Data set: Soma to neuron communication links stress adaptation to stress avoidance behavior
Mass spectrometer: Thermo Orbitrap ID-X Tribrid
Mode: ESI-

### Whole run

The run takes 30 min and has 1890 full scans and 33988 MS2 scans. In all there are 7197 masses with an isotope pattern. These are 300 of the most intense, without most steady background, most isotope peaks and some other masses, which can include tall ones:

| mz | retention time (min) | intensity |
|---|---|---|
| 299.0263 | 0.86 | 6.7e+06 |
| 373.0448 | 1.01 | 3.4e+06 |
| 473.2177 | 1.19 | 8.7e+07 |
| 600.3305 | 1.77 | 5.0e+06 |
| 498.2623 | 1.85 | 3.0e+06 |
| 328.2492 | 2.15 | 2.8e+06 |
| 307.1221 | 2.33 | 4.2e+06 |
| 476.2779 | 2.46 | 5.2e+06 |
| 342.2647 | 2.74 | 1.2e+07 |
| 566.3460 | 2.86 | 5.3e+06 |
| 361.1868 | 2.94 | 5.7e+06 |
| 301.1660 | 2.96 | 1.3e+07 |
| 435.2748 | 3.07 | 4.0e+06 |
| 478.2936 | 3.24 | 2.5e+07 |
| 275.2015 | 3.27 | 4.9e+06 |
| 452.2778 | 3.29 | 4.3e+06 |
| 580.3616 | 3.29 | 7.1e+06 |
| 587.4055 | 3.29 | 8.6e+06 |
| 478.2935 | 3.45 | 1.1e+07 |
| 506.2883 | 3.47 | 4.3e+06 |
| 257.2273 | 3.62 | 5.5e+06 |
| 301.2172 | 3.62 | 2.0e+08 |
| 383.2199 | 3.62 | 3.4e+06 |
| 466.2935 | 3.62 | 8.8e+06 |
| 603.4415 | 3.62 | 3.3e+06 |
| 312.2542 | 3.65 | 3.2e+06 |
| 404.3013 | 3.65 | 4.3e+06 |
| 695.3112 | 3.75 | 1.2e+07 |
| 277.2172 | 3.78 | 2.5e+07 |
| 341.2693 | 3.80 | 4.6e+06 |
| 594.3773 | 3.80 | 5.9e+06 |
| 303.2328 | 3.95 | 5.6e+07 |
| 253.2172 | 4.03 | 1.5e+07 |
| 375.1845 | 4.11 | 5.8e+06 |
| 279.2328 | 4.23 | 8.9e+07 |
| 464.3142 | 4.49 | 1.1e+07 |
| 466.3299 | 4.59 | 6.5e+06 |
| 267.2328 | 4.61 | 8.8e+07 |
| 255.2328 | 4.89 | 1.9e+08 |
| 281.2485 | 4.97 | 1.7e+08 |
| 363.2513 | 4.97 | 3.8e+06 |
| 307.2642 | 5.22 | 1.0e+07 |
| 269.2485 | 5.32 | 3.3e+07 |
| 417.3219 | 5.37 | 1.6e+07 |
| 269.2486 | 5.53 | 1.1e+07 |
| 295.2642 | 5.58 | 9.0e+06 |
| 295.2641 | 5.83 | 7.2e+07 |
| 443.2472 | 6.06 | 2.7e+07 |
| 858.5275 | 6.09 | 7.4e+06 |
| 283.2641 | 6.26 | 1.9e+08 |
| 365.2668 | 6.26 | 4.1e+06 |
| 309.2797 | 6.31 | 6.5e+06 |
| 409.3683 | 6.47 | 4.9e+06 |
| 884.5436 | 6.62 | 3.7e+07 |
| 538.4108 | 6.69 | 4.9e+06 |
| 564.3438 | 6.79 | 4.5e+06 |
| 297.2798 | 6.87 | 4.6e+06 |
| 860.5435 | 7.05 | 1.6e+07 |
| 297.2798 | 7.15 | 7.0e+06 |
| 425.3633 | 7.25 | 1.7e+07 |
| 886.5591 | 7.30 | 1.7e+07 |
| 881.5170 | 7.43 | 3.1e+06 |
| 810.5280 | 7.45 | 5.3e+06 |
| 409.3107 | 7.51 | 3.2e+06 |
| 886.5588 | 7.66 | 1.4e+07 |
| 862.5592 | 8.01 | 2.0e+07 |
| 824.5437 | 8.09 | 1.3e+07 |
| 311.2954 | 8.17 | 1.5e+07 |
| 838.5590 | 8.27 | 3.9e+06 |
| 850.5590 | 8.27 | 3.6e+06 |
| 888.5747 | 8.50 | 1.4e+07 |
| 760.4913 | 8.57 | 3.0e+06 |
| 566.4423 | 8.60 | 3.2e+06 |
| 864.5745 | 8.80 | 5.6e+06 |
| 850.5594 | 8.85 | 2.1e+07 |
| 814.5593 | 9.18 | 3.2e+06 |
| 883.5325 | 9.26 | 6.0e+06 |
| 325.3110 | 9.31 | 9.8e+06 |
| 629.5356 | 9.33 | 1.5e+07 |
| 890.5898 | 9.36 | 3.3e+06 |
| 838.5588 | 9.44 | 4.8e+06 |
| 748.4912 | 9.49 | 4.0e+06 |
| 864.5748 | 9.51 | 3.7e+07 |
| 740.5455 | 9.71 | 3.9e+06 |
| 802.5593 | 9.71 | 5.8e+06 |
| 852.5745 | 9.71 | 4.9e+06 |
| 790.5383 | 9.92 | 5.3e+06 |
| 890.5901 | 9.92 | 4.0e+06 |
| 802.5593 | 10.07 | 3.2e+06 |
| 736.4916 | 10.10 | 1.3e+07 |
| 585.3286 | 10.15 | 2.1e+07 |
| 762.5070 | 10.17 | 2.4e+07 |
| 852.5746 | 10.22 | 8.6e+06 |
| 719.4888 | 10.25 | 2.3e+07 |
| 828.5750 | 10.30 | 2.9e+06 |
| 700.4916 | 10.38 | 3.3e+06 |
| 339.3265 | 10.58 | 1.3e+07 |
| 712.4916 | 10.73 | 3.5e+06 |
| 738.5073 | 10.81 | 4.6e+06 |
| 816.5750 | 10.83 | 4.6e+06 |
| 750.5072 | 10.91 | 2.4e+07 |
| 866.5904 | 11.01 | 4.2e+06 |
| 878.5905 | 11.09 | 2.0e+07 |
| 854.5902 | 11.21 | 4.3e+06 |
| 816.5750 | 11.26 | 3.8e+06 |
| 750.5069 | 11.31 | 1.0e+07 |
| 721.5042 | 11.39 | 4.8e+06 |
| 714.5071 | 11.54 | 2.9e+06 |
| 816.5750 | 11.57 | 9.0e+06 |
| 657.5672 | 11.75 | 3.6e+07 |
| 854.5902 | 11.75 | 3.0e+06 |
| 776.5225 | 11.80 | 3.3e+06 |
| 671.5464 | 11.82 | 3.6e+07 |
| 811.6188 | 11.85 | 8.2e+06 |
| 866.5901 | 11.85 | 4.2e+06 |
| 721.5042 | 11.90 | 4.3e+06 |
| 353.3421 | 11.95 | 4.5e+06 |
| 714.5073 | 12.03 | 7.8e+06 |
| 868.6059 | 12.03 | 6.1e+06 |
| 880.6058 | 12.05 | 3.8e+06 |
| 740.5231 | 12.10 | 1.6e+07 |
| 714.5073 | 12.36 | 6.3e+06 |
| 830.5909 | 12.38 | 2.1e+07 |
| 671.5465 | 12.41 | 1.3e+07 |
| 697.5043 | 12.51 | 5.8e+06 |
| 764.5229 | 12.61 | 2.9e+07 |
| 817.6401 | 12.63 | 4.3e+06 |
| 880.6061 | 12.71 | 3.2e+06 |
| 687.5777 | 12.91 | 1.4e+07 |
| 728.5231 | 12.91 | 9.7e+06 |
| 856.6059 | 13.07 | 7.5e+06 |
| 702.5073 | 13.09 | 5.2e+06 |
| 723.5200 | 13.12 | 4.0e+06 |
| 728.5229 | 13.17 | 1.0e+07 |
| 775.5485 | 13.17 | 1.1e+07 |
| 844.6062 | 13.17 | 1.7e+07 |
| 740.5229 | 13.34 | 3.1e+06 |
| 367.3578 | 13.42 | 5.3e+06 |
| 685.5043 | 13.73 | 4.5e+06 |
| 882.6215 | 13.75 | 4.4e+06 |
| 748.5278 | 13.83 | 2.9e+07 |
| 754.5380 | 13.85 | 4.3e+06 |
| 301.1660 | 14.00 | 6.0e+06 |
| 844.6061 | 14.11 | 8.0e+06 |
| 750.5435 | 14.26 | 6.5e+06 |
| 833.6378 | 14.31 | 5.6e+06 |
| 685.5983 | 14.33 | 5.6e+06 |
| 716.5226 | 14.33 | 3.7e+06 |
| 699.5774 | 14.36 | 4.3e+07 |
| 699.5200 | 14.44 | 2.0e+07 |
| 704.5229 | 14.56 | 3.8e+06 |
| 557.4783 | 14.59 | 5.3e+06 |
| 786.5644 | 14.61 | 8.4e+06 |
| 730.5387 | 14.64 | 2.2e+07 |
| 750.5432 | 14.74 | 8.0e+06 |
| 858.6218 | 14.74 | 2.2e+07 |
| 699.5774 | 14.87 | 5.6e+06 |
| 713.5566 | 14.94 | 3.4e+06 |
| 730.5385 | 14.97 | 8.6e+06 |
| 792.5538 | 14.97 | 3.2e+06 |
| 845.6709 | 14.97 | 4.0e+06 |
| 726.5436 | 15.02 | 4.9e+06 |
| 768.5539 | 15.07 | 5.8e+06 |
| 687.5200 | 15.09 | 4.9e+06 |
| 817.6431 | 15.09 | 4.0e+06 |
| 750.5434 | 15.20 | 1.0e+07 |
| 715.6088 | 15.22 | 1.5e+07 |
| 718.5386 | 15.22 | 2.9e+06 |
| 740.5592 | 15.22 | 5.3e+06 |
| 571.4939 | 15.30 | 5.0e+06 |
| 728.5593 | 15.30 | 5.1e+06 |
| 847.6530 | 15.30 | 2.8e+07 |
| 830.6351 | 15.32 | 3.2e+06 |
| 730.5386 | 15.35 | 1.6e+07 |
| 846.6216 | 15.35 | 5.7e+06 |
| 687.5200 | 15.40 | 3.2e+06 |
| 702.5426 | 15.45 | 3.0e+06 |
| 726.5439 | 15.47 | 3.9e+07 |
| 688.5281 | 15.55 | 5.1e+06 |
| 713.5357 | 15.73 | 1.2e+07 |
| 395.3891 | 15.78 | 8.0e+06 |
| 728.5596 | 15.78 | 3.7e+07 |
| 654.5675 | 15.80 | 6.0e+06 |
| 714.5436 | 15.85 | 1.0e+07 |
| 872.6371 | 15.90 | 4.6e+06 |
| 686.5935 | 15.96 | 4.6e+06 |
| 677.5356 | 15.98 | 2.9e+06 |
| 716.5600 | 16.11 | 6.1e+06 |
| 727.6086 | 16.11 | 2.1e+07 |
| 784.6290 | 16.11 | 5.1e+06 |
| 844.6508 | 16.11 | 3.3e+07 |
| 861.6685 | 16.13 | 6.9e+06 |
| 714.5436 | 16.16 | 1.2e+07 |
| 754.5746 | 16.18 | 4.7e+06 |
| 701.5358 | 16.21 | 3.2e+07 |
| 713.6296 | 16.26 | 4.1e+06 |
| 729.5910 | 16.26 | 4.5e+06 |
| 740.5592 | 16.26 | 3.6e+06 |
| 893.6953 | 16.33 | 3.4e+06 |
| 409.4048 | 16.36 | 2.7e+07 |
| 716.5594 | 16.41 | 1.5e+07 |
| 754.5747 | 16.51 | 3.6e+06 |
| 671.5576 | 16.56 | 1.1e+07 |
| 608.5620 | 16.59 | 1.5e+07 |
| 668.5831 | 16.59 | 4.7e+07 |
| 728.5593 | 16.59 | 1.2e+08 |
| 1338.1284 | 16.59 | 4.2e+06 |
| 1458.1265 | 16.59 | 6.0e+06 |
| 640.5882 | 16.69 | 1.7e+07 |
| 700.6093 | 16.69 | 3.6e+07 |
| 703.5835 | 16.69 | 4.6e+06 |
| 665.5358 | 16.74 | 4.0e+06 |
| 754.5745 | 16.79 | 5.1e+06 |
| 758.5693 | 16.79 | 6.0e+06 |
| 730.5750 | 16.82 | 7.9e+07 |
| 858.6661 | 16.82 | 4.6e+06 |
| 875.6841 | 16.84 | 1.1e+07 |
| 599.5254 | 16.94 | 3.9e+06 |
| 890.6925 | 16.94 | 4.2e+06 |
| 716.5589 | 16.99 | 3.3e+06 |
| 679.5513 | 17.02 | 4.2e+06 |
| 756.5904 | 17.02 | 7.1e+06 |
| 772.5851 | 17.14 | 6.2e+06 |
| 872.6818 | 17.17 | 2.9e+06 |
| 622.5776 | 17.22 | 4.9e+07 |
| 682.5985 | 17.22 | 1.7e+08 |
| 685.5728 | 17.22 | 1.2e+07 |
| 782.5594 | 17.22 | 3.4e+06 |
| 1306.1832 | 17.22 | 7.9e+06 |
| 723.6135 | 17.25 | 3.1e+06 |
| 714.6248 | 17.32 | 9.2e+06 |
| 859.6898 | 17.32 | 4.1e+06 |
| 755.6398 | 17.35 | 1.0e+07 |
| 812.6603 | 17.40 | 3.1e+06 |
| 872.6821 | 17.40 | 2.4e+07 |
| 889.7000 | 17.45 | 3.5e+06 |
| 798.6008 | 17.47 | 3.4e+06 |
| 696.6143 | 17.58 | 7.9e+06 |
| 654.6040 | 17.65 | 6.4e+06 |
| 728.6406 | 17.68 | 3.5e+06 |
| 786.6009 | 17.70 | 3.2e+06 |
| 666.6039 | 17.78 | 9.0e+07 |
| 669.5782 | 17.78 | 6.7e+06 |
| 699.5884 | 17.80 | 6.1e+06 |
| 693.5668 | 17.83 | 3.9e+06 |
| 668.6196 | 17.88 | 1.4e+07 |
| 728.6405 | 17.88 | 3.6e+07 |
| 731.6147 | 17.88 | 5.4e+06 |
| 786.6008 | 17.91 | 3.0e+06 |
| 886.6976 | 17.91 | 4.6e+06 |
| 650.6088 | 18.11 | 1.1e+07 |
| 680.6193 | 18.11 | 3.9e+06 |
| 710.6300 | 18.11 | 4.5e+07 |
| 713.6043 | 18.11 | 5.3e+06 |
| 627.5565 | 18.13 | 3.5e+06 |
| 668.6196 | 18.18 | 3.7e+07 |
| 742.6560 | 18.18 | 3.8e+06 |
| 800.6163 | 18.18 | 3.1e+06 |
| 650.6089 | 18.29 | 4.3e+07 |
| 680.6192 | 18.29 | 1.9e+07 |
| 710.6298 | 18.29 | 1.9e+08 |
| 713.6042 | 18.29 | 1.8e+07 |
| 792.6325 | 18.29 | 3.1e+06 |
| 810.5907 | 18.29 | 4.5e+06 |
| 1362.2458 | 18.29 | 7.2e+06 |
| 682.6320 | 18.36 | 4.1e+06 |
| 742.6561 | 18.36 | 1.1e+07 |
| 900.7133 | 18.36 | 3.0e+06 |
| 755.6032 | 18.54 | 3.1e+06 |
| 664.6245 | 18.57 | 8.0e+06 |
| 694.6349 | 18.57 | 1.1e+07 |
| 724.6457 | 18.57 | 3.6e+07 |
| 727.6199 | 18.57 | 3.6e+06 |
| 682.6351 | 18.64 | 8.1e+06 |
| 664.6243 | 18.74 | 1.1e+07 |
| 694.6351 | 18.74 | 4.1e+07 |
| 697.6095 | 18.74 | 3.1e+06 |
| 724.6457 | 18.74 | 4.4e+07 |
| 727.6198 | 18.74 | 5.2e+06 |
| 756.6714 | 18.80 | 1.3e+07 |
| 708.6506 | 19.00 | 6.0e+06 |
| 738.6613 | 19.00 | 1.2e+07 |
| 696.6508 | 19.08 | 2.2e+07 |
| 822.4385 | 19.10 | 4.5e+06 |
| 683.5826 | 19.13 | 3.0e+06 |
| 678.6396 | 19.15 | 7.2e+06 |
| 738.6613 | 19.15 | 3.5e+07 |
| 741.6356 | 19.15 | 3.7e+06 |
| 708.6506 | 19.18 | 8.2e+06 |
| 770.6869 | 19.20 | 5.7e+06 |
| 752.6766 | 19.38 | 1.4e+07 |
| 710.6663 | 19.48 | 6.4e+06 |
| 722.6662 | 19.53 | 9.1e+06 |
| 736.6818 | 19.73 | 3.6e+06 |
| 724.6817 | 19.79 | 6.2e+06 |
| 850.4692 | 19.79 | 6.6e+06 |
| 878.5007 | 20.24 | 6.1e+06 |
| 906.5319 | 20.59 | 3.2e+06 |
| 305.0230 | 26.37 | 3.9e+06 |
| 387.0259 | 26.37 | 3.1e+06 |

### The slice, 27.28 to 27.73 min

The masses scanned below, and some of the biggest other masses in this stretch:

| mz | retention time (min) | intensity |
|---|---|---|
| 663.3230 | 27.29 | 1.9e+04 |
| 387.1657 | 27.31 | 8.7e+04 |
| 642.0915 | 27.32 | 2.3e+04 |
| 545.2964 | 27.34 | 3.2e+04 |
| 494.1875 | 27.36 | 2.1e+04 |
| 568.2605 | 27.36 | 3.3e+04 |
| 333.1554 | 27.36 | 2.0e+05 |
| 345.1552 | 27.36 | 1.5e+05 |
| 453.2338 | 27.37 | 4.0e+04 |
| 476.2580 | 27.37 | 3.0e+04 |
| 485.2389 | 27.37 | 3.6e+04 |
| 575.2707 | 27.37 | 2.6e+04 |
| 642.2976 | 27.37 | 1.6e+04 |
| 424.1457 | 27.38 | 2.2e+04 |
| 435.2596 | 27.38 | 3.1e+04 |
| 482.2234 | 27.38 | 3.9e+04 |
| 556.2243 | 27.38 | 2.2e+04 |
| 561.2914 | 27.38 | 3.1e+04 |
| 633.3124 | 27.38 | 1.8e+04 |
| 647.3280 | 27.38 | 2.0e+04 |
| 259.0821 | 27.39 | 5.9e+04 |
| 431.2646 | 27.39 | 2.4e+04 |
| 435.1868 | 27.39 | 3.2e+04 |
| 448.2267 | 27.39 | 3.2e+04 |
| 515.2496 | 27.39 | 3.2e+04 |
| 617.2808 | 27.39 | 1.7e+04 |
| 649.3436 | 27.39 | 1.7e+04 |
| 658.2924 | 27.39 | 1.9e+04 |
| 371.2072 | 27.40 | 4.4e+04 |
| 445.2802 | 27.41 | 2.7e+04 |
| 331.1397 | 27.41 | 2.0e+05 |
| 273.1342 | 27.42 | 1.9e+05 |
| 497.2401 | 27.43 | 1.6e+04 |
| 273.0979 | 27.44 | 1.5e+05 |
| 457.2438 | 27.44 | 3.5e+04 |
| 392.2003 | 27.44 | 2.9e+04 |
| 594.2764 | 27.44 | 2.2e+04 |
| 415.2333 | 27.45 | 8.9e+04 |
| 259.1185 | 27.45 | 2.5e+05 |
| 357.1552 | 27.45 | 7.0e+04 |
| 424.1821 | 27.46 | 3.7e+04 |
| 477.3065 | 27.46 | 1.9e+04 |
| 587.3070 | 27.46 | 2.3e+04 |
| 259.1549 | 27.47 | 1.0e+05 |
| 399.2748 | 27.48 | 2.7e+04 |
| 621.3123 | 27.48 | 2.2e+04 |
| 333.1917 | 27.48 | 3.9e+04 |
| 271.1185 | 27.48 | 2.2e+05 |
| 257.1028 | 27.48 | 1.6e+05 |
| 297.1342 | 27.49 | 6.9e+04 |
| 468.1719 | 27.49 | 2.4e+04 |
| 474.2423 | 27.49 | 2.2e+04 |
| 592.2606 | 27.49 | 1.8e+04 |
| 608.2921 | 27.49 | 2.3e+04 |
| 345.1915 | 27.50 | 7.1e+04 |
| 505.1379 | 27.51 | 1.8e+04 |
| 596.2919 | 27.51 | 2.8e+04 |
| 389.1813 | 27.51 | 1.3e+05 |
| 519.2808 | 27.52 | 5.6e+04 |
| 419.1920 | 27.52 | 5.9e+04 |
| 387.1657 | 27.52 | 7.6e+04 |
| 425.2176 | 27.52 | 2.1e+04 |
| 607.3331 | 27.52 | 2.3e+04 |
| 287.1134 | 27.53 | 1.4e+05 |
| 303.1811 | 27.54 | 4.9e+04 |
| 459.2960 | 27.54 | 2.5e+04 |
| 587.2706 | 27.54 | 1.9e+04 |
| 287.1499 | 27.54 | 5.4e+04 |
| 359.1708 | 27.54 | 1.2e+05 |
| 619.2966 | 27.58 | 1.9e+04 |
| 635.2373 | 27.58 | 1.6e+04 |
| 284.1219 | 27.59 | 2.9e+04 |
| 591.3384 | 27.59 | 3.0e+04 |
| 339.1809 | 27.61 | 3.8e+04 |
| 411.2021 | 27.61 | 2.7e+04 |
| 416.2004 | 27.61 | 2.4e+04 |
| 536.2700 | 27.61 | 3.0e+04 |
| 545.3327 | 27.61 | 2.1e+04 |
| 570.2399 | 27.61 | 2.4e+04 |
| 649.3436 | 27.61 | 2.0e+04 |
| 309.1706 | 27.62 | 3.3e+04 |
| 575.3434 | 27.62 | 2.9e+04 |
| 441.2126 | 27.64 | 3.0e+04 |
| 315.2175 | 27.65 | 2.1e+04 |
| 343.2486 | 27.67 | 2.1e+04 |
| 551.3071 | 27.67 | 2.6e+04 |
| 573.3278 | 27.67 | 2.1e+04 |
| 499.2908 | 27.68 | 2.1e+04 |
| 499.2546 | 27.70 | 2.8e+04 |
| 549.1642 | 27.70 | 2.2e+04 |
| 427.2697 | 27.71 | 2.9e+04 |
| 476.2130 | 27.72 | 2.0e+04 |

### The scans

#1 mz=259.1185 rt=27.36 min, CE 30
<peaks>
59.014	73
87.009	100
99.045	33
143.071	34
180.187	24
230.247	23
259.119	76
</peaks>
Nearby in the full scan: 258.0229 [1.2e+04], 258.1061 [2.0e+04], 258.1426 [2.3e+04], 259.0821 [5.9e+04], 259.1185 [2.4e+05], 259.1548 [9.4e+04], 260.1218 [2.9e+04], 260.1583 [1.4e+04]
Fragment formulas: 87.009 C3H3O3-, 59.014 C2H3O2-. Ion formula C12H19O6-; adduct and structure open.

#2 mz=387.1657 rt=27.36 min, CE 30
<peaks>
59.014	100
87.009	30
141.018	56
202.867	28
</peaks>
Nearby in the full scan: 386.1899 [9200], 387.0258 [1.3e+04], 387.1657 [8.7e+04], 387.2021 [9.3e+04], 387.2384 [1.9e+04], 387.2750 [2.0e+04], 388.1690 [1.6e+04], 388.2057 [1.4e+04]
Peaks explained: 87.009 C3H3O3-, 59.014 C2H3O2-. Ion formula C18H27O9-; adduct and structure open.

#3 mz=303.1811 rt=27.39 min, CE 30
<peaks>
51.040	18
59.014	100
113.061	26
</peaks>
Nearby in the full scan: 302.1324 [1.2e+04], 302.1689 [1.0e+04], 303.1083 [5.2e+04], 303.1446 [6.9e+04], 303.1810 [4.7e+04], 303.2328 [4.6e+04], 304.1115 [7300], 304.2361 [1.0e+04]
Ion formula C15H27O6-; adduct and structure open.

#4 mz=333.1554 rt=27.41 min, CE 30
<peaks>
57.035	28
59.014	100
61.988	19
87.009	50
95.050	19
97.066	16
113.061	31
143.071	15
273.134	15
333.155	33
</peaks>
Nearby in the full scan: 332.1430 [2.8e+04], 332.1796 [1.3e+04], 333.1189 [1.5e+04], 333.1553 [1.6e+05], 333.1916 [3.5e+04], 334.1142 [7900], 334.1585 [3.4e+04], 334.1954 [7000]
Assigned ions: 113.061 C6H9O2-, 97.066 C6H9O-, 95.050 C6H7O-, 87.009 C3H3O3-, 59.014 C2H3O2-, 57.035 C3H5O-. Ion formula C15H25O8-; adduct and structure open.

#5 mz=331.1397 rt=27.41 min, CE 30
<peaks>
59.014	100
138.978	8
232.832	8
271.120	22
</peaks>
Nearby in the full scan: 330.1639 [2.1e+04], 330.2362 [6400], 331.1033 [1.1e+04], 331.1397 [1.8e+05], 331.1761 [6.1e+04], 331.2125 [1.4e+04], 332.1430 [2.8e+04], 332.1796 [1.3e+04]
Ion formula C15H23O8-; adduct and structure open.

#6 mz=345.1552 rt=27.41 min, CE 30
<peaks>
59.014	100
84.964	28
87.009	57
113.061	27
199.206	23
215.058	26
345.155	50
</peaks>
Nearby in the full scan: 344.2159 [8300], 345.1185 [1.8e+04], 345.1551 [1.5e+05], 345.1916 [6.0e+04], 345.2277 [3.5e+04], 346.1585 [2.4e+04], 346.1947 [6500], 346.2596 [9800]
Fragments: 113.061 C6H9O2-, 87.009 C3H3O3-, 59.014 C2H3O2-. Ion formula C16H25O8-; adduct and structure open.

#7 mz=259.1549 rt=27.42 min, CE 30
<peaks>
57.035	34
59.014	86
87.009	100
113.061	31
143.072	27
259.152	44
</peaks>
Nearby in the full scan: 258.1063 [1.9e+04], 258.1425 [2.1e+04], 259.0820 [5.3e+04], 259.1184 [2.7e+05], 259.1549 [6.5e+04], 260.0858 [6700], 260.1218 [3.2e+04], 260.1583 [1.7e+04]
Ion formula C13H23O5-; adduct and structure open.

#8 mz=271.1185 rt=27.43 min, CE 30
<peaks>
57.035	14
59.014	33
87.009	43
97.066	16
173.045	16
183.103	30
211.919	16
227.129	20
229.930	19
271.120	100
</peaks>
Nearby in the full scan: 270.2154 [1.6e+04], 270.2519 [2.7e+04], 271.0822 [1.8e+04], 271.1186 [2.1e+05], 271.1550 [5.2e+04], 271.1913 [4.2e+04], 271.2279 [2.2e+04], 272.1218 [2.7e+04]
Peaks explained: 183.103 C10H15O3-, 87.009 C3H3O3-, 59.014 C2H3O2-. Ion formula C13H19O6-; adduct and structure open.

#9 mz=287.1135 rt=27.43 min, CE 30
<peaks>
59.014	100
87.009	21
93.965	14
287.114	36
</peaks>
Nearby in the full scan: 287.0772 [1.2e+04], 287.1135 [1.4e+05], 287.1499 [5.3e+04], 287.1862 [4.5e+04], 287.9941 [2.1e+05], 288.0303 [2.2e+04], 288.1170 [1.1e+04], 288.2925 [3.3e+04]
Peaks explained: 87.009 C3H3O3-, 59.014 C2H3O2-. Ion formula C13H19O7-; adduct and structure open.

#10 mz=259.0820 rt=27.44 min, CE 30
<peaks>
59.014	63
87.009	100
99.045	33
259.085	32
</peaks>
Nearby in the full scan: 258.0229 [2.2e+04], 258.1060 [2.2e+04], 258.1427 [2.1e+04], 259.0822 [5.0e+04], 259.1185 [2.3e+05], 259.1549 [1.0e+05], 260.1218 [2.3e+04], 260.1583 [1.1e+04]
Assigned product ions: 99.045 C5H7O2-, 87.009 C3H3O3-, 59.014 C2H3O2-. Ion formula C11H15O7-; adduct and structure open.

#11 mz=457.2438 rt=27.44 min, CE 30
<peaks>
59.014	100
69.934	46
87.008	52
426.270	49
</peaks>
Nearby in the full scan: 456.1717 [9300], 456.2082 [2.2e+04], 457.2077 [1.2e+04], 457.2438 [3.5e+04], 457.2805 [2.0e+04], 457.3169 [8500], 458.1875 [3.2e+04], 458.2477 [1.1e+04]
Peaks explained: 87.008 C3H3O3-, 59.014 C2H3O2-. Ion formula probably C23H37O9-. The spectrum may be mixed.

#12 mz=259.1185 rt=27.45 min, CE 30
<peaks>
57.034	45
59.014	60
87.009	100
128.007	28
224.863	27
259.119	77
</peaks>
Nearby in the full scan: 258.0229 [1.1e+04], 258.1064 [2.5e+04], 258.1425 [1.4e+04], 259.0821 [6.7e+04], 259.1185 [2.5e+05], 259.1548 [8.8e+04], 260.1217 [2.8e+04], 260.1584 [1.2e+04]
Ion formula C12H19O6-; adduct and structure open.
Candidates for C12H20O6 [M-H]-, with the chance of each:
0.18 8-[(2S,4S)-2,4-dihydroxy-3-oxooxolan-2-yl]octanoic acid, O=C(O)CCCCCCCC1(O)OCC(O)C1=O
0.04 2-heptan-3-yl-1,3-dioxolane-4,5-dicarboxylic acid, CCCCC(CC)C1OC(C(=O)O)C(C(=O)O)O1
0.03 OC(=C1CCCCC1)C(O)C1OC(O)C(O)C1O
0.75 not listed

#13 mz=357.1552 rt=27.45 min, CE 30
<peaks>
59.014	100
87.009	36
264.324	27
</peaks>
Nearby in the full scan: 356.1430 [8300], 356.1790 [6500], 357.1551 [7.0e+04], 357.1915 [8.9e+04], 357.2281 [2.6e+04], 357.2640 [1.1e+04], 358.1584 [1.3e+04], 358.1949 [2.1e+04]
Fragments: 87.009 C3H3O3-, 59.014 C2H3O2-. Ion formula C17H25O8-; adduct and structure open.

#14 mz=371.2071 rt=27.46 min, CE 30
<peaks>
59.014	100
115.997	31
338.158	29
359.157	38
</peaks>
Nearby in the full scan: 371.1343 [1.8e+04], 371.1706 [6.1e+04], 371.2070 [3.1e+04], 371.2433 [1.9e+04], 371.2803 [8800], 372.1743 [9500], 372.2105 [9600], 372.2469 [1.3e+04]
Ion formula C19H31O7-; adduct and structure open.

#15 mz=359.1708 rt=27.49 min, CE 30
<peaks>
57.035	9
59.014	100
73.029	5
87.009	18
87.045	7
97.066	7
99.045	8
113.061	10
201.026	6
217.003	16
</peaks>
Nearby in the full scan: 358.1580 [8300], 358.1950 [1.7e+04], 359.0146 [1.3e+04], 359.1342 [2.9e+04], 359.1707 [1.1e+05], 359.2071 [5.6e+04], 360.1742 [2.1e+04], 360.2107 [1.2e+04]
Fragments: 113.061 C6H9O2-, 87.009 C3H3O3-, 59.014 C2H3O2-. Ion formula C17H27O8-; adduct and structure open.

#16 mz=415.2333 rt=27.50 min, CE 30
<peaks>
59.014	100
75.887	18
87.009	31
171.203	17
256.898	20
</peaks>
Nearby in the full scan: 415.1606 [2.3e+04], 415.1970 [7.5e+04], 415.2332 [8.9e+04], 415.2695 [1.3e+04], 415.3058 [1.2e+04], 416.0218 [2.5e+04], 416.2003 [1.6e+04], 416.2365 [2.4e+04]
Fragments: 87.009 C3H3O3-, 59.014 C2H3O2-. Ion formula C21H35O8-; adduct and structure open.

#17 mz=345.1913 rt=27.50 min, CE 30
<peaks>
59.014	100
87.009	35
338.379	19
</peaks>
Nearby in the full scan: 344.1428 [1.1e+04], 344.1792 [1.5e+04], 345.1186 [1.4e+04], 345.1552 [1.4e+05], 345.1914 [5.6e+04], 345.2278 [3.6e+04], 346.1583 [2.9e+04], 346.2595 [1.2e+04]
Assigned product ions: 87.009 C3H3O3-, 59.014 C2H3O2-. Ion formula C17H29O7-; adduct and structure open.

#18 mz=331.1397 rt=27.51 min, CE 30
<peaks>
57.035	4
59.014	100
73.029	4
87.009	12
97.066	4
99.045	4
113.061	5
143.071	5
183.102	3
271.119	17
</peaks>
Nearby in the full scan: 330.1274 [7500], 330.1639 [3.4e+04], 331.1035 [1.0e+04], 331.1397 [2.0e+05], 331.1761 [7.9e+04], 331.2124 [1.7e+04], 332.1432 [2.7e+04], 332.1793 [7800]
Peaks explained: 271.119 C13H19O6-, 143.071 C7H11O3-, 87.009 C3H3O3-, 59.014 C2H3O2-. Ion formula C15H23O8-; adduct and structure open.

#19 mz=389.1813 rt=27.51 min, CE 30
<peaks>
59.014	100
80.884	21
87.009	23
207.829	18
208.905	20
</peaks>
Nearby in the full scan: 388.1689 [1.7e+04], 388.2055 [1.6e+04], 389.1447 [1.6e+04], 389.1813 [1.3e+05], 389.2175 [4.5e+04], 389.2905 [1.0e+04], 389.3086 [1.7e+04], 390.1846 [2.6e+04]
Fragment formulas: 87.009 C3H3O3-, 59.014 C2H3O2-. Ion formula C18H29O9-; adduct and structure open.

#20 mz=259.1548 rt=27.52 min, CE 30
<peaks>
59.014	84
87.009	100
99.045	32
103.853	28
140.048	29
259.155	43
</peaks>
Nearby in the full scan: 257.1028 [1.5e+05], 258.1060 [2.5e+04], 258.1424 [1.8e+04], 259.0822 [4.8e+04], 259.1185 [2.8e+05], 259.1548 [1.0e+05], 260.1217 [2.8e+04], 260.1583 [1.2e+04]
Fragments: 99.045 C5H7O2-, 87.009 C3H3O3-, 59.014 C2H3O2-. Ion formula C13H23O5-; adduct and structure open.

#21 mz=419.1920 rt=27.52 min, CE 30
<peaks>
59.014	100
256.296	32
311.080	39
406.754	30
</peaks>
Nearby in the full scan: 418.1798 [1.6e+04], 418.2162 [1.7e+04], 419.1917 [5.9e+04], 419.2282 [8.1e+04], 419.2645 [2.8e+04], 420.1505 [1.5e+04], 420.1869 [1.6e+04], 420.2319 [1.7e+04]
Ion formula probably C19H31O10-. Another ion of the same compound would help confirm this. Much of the strong signal is not assigned to this ion. The spectrum may be mixed.

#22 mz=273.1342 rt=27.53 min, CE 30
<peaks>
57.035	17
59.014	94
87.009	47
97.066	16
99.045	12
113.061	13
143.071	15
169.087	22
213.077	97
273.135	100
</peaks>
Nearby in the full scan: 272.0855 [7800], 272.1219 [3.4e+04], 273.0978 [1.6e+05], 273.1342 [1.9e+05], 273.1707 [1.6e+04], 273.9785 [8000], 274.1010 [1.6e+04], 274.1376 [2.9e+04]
Assigned ions: 213.077 C10H13O5-, 59.014 C2H3O2-. Ion formula C13H21O6-; adduct and structure open.

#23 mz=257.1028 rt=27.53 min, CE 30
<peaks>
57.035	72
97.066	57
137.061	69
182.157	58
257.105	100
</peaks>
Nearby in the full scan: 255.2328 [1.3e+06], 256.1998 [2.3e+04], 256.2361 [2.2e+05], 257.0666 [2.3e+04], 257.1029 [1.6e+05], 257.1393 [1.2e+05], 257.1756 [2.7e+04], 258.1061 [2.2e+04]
Peaks explained: 137.061 C8H9O2-, 97.066 C6H9O-, 57.035 C3H5O-. Ion formula C12H17O6-; adduct and structure open.
Candidates for C12H18O6 [M-H]-, with the chance of each:
0.09 CC1(C)OCC(C2OC(=O)C3(O)C(C)(C)C23O)O1
0.08 2,3-bis(oxiran-2-ylmethyl)hexanedioic acid, O=C(O)CCC(CC1CO1)C(CC1CO1)C(=O)O
0.83 not listed

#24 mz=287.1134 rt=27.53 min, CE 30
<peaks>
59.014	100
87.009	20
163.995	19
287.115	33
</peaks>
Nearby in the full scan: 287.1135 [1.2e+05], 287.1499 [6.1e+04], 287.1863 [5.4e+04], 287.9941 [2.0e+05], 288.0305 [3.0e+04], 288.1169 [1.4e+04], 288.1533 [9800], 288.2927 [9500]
Fragments: 87.009 C3H3O3-, 59.014 C2H3O2-. Ion formula C13H19O7-; adduct and structure open.

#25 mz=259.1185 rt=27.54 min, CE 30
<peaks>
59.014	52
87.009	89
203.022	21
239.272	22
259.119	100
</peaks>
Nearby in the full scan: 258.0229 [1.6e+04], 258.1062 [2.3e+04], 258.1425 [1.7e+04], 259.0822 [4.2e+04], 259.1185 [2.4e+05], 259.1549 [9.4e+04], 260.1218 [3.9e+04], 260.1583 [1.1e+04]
Assigned product ions: 87.009 C3H3O3-, 59.014 C2H3O2-. Ion formula C12H19O6-; adduct and structure open.
Candidates for C12H20O6 [M-H]-, with the chance of each:
0.18 8-[(2S,4S)-2,4-dihydroxy-3-oxooxolan-2-yl]octanoic acid, O=C(O)CCCCCCCC1(O)OCC(O)C1=O
0.82 not listed

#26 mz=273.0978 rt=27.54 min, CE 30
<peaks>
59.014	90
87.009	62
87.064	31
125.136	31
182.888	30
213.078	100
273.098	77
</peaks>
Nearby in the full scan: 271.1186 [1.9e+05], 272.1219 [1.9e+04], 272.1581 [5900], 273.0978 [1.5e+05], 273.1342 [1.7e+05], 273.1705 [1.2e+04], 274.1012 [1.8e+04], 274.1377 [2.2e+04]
Assigned ions: 213.078 C10H13O5-, 87.009 C3H3O3-, 59.014 C2H3O2-. Ion formula C12H17O7-; adduct and structure open.

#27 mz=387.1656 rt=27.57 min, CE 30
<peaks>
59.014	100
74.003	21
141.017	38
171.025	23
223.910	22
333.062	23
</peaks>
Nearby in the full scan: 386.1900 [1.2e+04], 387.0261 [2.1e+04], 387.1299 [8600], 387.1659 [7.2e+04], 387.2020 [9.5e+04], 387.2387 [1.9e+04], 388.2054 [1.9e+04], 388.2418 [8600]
Ion formula C18H27O9-; adduct and structure open. A better scan would help confirm this. The spectrum may be mixed.

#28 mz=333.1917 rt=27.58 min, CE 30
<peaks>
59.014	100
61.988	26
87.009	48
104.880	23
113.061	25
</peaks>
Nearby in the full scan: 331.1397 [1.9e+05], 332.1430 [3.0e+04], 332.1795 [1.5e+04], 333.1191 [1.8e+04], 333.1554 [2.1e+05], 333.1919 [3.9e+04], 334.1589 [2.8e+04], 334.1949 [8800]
Ion formula probably C16H29O7-. A better scan would help confirm this. The spectrum may be mixed.

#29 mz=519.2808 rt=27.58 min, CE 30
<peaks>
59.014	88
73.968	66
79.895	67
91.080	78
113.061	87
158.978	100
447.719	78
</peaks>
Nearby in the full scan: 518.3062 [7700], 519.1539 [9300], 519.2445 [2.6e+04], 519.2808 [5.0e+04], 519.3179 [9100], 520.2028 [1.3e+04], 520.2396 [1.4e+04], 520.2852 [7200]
Ion formula probably C25H43O11-. Another ion of the same compound would help confirm this. Much of the strong signal is not assigned to this ion. The spectrum may be mixed.

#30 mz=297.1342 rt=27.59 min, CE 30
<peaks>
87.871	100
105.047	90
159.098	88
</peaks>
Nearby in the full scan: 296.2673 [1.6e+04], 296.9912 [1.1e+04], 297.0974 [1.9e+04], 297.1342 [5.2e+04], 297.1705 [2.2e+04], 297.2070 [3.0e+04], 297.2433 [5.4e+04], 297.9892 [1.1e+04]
Ion formula probably C15H21O6-. A better scan would help confirm this. The spectrum may be mixed.

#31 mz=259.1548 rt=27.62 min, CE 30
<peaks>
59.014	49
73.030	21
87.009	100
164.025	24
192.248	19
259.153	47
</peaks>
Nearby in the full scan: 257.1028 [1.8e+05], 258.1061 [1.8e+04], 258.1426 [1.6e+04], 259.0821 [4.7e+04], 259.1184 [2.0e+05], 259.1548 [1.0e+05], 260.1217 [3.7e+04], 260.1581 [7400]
Assigned ions: 87.009 C3H3O3-, 59.014 C2H3O2-. Ion formula C13H23O5-; adduct and structure open.

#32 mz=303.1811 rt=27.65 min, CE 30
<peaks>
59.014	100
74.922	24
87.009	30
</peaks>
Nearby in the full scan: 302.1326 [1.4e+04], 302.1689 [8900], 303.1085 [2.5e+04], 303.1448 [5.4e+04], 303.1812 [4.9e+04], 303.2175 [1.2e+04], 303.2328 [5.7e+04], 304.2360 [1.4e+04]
Fragments: 87.009 C3H3O3-, 59.014 C2H3O2-. Ion formula C15H27O6-; adduct and structure open.

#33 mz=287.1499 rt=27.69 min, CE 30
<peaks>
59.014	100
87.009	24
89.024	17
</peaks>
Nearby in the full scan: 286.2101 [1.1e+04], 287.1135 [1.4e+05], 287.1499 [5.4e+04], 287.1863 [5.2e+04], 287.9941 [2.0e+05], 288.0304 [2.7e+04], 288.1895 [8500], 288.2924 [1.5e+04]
C14H23O6-; most likely C14H24O6 as [M-H]-. No structure assigned. The spectrum may be mixed.

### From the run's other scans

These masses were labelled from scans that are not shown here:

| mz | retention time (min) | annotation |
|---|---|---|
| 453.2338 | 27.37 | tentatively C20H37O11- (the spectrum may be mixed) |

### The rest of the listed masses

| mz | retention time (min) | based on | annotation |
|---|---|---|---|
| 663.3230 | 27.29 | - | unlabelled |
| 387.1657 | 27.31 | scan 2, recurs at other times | C18H27O9- (perhaps background, or a peak's tail) |
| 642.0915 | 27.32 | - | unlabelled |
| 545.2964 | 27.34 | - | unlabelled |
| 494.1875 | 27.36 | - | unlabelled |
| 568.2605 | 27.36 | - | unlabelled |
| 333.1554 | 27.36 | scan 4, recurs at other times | C15H25O8- (perhaps background, or a peak's tail) |
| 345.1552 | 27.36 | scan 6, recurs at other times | C16H25O8- (perhaps background, or a peak's tail) |
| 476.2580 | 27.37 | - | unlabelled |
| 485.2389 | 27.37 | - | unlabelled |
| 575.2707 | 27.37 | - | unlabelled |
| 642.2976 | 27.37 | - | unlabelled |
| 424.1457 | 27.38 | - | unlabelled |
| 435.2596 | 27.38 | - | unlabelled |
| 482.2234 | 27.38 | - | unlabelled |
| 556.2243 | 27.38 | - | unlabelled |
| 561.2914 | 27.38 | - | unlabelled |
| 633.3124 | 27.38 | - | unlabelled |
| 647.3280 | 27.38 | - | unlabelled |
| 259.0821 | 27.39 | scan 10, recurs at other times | C11H15O7- (perhaps background, or a peak's tail) |
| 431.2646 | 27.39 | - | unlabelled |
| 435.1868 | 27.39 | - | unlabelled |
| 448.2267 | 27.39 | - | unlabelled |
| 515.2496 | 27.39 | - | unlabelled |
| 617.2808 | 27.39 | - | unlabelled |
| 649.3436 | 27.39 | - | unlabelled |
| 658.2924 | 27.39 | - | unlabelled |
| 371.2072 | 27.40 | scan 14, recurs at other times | C19H31O7- (perhaps background, or a peak's tail) |
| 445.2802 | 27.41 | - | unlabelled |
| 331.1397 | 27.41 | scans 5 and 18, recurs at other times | C15H23O8- (perhaps background, or a peak's tail) |
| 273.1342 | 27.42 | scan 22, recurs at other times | C13H21O6- (perhaps background, or a peak's tail) |
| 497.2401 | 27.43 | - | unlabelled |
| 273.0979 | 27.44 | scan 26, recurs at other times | C12H17O7- (perhaps background, or a peak's tail) |
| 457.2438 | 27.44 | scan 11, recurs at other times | tentatively C23H37O9- (the spectrum may be mixed) (perhaps background, or a peak's tail) |
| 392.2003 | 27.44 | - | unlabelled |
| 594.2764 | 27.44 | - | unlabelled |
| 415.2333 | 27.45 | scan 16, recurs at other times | C21H35O8- (perhaps background, or a peak's tail) |
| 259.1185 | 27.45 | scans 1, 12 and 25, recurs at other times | C12H19O6- (perhaps background, or a peak's tail) |
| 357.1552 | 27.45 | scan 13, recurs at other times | C17H25O8- (perhaps background, or a peak's tail) |
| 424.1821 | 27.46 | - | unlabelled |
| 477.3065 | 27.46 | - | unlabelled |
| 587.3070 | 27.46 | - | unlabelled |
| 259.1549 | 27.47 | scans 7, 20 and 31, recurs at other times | C13H23O5- (perhaps background, or a peak's tail) |
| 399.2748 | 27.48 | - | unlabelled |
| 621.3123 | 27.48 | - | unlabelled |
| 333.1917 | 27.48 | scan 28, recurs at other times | tentatively C16H29O7- (the spectrum may be mixed) (perhaps background, or a peak's tail) |
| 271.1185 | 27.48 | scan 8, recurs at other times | C13H19O6- (perhaps background, or a peak's tail) |
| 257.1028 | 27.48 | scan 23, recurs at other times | C12H17O6- (perhaps background, or a peak's tail) |
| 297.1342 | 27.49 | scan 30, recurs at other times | tentatively C15H21O6- (the spectrum may be mixed) (perhaps background, or a peak's tail) |
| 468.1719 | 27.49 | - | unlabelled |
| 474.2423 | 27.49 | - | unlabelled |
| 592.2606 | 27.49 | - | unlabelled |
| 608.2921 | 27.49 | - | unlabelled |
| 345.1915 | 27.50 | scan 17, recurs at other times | C17H29O7- (perhaps background, or a peak's tail) |
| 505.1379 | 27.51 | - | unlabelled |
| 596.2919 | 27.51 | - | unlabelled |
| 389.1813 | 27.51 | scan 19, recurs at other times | C18H29O9- (perhaps background, or a peak's tail) |
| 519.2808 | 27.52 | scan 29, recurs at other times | tentatively C25H43O11- (the spectrum may be mixed) (perhaps background, or a peak's tail) |
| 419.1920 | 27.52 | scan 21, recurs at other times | tentatively C19H31O10- (the spectrum may be mixed) (perhaps background, or a peak's tail) |
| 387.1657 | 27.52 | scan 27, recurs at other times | probably C18H27O9- (the spectrum may be mixed) (perhaps background, or a peak's tail) |
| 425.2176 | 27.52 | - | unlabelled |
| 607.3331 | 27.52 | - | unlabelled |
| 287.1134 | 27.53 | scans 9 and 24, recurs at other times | C13H19O7- (perhaps background, or a peak's tail) |
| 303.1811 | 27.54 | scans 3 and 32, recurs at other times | C15H27O6- (perhaps background, or a peak's tail) |
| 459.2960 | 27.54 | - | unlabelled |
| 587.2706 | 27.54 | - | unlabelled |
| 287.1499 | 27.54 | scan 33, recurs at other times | probably C14H24O6 [M-H]- (the spectrum may be mixed) (perhaps background, or a peak's tail) |
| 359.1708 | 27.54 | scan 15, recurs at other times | C17H27O8- (perhaps background, or a peak's tail) |
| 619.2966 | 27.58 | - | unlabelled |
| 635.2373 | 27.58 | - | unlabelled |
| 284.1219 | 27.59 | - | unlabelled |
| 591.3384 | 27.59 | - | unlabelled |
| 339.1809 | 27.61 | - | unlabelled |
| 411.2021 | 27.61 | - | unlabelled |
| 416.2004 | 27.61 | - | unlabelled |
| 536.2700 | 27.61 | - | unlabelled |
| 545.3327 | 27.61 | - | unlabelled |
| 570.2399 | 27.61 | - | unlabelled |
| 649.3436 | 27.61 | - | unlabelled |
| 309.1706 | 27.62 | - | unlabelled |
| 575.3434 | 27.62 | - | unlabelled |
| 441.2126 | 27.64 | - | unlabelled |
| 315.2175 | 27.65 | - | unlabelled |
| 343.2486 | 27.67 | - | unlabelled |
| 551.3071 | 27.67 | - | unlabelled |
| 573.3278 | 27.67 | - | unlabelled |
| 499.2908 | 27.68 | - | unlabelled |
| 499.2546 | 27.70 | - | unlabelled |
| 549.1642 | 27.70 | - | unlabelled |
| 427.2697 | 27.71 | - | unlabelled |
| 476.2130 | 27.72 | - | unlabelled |